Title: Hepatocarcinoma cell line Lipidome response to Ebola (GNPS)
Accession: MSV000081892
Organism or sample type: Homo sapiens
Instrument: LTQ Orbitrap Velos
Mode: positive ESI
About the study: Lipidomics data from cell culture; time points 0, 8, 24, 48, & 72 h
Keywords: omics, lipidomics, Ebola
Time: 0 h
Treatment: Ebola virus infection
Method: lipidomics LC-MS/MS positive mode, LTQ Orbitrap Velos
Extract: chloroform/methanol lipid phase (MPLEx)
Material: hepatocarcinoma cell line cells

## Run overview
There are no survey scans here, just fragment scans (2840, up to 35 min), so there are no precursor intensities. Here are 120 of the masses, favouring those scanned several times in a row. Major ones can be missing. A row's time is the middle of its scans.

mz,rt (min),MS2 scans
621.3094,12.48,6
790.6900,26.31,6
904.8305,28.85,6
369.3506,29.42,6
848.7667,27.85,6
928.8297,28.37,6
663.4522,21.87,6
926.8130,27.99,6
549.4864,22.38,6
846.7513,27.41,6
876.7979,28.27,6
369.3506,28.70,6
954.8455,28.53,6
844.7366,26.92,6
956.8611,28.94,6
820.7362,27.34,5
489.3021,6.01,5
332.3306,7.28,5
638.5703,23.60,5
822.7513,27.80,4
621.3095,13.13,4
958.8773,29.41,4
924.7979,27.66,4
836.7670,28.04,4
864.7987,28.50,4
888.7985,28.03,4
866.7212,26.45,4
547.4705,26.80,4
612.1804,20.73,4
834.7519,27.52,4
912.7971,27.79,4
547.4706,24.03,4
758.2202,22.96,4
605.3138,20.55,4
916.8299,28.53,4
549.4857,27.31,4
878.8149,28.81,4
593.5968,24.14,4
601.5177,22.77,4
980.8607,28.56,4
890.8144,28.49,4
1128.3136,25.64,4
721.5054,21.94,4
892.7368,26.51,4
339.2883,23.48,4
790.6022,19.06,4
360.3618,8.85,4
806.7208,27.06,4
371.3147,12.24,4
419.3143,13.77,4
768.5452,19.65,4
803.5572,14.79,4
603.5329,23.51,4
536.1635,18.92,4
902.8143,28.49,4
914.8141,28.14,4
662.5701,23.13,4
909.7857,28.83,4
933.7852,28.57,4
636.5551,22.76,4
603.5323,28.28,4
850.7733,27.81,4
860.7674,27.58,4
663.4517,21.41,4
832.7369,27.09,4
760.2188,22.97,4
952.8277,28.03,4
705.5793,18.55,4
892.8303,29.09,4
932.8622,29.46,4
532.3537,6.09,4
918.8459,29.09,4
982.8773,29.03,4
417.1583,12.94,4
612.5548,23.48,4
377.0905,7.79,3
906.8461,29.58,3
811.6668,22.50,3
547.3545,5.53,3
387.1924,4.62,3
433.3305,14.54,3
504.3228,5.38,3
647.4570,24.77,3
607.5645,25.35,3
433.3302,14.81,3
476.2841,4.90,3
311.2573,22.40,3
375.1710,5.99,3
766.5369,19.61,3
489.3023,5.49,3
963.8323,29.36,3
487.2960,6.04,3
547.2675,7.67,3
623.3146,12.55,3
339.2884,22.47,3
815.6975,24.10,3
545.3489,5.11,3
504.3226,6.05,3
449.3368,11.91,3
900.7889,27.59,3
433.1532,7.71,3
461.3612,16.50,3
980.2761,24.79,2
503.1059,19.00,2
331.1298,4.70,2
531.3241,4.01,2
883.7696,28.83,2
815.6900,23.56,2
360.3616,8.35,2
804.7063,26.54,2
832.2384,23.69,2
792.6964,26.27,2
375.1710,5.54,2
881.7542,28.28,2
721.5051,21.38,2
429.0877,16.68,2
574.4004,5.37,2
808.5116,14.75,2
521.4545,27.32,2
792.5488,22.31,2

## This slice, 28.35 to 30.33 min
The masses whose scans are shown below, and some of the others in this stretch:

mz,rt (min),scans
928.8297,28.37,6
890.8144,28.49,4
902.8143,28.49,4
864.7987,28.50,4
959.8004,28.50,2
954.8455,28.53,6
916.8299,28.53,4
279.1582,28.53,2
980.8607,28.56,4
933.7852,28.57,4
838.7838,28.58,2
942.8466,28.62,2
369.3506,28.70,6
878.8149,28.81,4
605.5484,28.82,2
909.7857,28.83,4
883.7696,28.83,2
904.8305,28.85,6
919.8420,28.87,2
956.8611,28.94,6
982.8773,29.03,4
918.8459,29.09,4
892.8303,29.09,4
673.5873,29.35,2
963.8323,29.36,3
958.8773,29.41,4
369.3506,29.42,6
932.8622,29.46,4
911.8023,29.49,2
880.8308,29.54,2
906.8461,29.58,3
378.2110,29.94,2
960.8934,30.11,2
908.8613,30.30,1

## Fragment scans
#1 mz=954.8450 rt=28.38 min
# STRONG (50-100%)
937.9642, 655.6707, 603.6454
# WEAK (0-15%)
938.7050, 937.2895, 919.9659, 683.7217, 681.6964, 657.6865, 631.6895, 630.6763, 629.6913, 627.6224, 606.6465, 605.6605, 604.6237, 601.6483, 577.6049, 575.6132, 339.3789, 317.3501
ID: Best ion formula, uncertain: C61H112NO6+.

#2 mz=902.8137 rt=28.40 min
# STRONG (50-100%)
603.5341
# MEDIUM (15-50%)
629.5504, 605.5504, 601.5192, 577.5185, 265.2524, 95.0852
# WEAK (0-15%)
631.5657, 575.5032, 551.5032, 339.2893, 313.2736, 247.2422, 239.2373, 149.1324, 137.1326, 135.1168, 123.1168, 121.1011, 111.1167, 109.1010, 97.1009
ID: triacylglycerol; TG 54:3; C57H104O6; [M+NH4]+. Only the total of carbons and double bonds is known.
Fragment ions:
m/z 631.5657 C41H75O4+
m/z 629.5504 C41H73O4+
m/z 605.5504 C39H73O4+
m/z 603.5341 C39H71O4+
m/z 601.5192 C39H69O4+
m/z 577.5185 C37H69O4+
m/z 575.5032 C37H67O4+
m/z 551.5032 C35H67O4+
m/z 339.2893 C21H39O3+
m/z 313.2736 C19H37O3+
m/z 265.2524 C18H33O+
m/z 247.2422 C18H31+
m/z 239.2373 C16H31O+
m/z 149.1324 C11H17+
m/z 137.1326 C10H17+
m/z 135.1168 C10H15+
m/z 123.1168 C9H15+
m/z 121.1011 C9H13+
m/z 111.1167 C8H15+
m/z 109.1010 C8H13+
m/z 97.1009 C7H13+
m/z 95.0852 C7H11+

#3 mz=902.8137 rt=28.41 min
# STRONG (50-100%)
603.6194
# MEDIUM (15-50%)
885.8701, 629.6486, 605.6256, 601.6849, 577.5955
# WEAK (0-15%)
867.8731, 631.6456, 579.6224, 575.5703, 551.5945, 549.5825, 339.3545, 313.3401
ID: The ion is C57H108NO6+.

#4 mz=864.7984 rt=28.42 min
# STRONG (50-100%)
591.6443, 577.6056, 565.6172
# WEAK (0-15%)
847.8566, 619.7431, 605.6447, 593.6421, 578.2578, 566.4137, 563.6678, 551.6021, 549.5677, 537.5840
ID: Best ion formula, uncertain: C54H106NO6+. A better scan would help confirm this.
Fragment ions:
m/z 591.6443 C41H83O+

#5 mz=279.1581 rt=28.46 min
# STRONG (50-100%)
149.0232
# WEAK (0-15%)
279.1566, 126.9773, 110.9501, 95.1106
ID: Likely formula C16H22O4 ([M+H]+, ion C16H23O4+).
Chance of each structure for C16H22O4 [M+H]+:
Diisobutyl phthalate, CC(C)COC(=O)c1ccccc1C(=O)OCC(C)C, p=0.27
Dibutyl phthalate, CCCCOC(=O)c1ccccc1C(=O)OCCCC, p=0.08
Octyl hydrogen phthalate, CCCCCCCCOC(=O)c1ccccc1C(=O)O, p=0.08
not listed, p=0.57
Fragment ions:
m/z 279.1566 C16H23O4+ (precursor)
m/z 149.0232 C8H5O3+

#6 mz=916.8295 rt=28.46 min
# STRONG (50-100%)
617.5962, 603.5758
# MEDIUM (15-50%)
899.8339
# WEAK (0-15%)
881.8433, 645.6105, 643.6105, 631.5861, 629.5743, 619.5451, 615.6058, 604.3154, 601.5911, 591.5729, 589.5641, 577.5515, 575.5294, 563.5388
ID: Best ion formula, uncertain: C58H110NO6+.

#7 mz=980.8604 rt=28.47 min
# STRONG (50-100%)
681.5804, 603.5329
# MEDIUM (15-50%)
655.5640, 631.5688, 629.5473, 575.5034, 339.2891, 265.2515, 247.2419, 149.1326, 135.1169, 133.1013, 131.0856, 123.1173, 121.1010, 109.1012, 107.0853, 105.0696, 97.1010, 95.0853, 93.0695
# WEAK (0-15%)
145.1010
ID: The ion is C63H114NO6+. Class: Glycerolipids.
Fragment ions:
m/z 681.5804 C45H77O4+
m/z 655.5640 C43H75O4+
m/z 631.5688 C44H73NO+•
m/z 629.5473 C41H73O4+
m/z 603.5329 C39H71O4+
m/z 575.5034 C37H67O4+
m/z 339.2891 C21H39O3+
m/z 265.2515 C18H33O+
m/z 247.2419 C18H31+
m/z 149.1326 C11H17+
m/z 145.1010 C11H13+
m/z 135.1169 C10H15+
m/z 133.1013 C10H13+
m/z 131.0856 C10H11+
m/z 123.1173 C9H15+
m/z 121.1010 C9H13+
m/z 109.1012 C8H13+
m/z 107.0853 C8H11+
m/z 105.0696 C8H9+
m/z 97.1010 C7H13+
m/z 95.0853 C7H11+
m/z 93.0695 C7H9+

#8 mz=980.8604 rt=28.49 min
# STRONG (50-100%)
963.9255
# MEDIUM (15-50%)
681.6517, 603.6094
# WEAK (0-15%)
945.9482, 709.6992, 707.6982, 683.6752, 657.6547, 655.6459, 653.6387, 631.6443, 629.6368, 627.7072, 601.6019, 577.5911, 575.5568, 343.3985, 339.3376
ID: Best ion formula, uncertain: C63H114NO6+. A better scan would help confirm this. Some main peaks are unassigned, so the spectrum may be mixed.

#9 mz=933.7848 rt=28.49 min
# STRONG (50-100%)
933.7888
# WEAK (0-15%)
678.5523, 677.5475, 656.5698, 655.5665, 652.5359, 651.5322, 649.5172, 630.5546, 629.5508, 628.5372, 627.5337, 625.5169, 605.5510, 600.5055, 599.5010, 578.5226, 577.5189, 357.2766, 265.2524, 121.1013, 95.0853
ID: Likely formula C59H106O6 ([M+Na]+, ion C59H106NaO6+). Class: Glycerolipids.
Fragment ions:
m/z 933.7888 C59H106NaO6+ (precursor)
m/z 677.5475 C43H74NaO4+
m/z 655.5665 C43H75O4+
m/z 649.5172 C41H70NaO4+
m/z 629.5508 C41H73O4+
m/z 605.5510 C39H73O4+
m/z 577.5189 C37H69O4+
m/z 357.2766 C22H38NaO2+
m/z 265.2524 C18H33O+
m/z 121.1013 C9H13+
m/z 95.0853 C7H11+

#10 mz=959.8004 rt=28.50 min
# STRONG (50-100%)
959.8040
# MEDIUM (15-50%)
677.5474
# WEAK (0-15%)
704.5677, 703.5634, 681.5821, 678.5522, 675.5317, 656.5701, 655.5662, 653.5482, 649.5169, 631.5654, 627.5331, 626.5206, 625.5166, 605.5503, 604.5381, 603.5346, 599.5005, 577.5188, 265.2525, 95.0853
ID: Best ion formula, uncertain: C61H108NaO6+.
Fragment ions:
m/z 959.8040 C61H108NaO6+ (precursor)
m/z 703.5634 C45H76NaO4+
m/z 681.5821 C45H77O4+
m/z 675.5317 C43H72NaO4+
m/z 655.5662 C43H75O4+
m/z 605.5503 C39H73O4+
m/z 603.5346 C39H71O4+
m/z 577.5188 C37H69O4+
m/z 265.2525 C18H33O+
m/z 95.0853 C7H11+

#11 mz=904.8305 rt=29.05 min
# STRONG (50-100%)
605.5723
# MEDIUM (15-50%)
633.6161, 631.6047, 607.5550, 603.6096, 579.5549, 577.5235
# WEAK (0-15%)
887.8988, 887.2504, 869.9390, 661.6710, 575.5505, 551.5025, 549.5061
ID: The ion is C57H110NO6+. Class: Glycerolipids.
Fragment ions:
m/z 633.6161 C42H81O3+
m/z 603.6096 C41H79O2+
m/z 551.5025 C35H67O4+

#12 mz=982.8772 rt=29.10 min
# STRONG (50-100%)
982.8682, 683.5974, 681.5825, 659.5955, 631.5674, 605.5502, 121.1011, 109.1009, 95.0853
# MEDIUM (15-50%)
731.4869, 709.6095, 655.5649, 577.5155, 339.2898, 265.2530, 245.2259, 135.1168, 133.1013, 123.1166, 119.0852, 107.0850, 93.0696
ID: triacylglycerol; TG 60:5; C63H112O6; [M+NH4]+.
Fragment ions:
m/z 982.8682 C63H116NO6+ (precursor)
m/z 709.6095 C47H81O4+
m/z 683.5974 C45H79O4+
m/z 681.5825 C45H77O4+
m/z 659.5955 C43H79O4+
m/z 655.5649 C43H75O4+
m/z 631.5674 C41H75O4+
m/z 605.5502 C39H73O4+
m/z 339.2898 C21H39O3+
m/z 265.2530 C18H33O+
m/z 245.2259 C18H29+
m/z 135.1168 C10H15+
m/z 133.1013 C10H13+
m/z 123.1166 C9H15+
m/z 121.1011 C9H13+
m/z 119.0852 C9H11+
m/z 109.1009 C8H13+
m/z 107.0850 C8H11+
m/z 95.0853 C7H11+
m/z 93.0696 C7H9+

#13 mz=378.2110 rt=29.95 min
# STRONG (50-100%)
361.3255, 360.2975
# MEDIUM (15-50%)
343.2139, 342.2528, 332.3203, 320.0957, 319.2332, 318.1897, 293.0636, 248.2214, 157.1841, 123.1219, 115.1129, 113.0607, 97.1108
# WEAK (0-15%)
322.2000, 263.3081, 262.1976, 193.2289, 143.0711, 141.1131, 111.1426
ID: Losses from the precursor: C2H4O2 to 318.1897. Fragments with one fitting formula: 141.1131 C6H13N4+.

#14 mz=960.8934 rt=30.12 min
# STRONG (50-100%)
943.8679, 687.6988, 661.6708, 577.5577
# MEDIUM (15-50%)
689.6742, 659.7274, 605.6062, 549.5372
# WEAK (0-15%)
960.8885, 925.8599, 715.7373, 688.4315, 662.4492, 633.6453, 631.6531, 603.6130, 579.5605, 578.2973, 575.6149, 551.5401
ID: The ion is C61H118NO6+.
Fragment ions:
m/z 960.8885 C61H118NO6+ (precursor)
m/z 943.8679 C61H115O6+ loss of NH3
m/z 925.8599 C61H113O5+ loss of H2O + NH3
m/z 687.6988 C47H91O2+
m/z 551.5401 C36H71O3+

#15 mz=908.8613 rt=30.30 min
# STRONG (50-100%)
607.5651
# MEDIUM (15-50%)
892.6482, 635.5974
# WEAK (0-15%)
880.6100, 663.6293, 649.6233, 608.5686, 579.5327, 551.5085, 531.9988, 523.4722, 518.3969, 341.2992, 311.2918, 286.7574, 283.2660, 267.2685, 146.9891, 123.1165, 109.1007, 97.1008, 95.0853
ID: Lipid: TG 54:0 (C57H110O6, [M+NH4]+).
Fragment ions:
m/z 663.6293 C43H83O4+
m/z 635.5974 C41H79O4+
m/z 607.5651 C39H75O4+
m/z 579.5327 C37H71O4+
m/z 523.4722 C33H63O4+
m/z 267.2685 C18H35O+
m/z 123.1165 C9H15+
m/z 109.1007 C8H13+
m/z 97.1008 C7H13+
m/z 95.0853 C7H11+

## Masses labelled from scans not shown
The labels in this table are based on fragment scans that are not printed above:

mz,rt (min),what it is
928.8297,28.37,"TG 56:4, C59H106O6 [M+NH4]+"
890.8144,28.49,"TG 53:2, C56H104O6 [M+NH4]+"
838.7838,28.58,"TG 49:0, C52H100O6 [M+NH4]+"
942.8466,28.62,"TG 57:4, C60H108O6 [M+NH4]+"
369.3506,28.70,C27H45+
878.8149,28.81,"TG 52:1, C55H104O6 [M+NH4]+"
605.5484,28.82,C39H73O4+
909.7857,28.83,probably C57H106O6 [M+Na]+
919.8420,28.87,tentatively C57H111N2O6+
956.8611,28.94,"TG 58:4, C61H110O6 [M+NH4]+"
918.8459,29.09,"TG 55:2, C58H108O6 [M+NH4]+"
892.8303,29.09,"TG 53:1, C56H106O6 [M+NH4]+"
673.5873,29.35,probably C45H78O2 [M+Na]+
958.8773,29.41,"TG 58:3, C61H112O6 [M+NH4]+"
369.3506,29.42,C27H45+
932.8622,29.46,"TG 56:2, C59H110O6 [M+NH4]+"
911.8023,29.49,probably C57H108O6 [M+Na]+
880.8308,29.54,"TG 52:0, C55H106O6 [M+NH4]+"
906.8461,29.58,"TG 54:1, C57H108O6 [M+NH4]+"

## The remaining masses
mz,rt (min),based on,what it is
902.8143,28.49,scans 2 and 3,"TG 54:3, C57H104O6 [M+NH4]+"
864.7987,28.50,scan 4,tentatively C54H106NO6+
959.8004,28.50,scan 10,tentatively C61H108NaO6+
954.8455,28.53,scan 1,tentatively C61H112NO6+
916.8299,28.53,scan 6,tentatively C58H110NO6+
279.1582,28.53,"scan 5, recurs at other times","probably C16H22O4 [M+H]+ (perhaps background, or a peak's tail)"
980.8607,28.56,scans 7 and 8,C63H114NO6+
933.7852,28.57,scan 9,probably C59H106O6 [M+Na]+
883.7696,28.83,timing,probably [M+Na]+ of the molecule that gives 878.8149 (TG 52:1)
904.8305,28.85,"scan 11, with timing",probably [M+NH4]+ of the molecule that gives 909.7857 (C57H106O6)
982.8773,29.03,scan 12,"TG 60:5, C63H112O6 [M+NH4]+"
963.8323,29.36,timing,probably [M+Na]+ of the molecule that gives 958.8773 (TG 58:3)
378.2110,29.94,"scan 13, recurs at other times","unknown (perhaps background, or a peak's tail)"
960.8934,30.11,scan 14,C61H118NO6+
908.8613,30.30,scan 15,"TG 54:0, C57H110O6 [M+NH4]+"

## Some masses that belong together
- At 28.81 min, 2 masses probably come from one molecule, TG 52:1 (C55H104O6): 878.8149 [M+NH4]+ and 883.7696 [M+Na]+.
- At 28.83 min, 2 masses probably come from one molecule, C57H106O6: 909.7857 [M+Na]+ and 904.8305 [M+NH4]+.
- At 29.41 min, 2 masses probably come from one molecule, TG 58:3 (C61H112O6): 958.8773 [M+NH4]+ and 963.8323 [M+Na]+.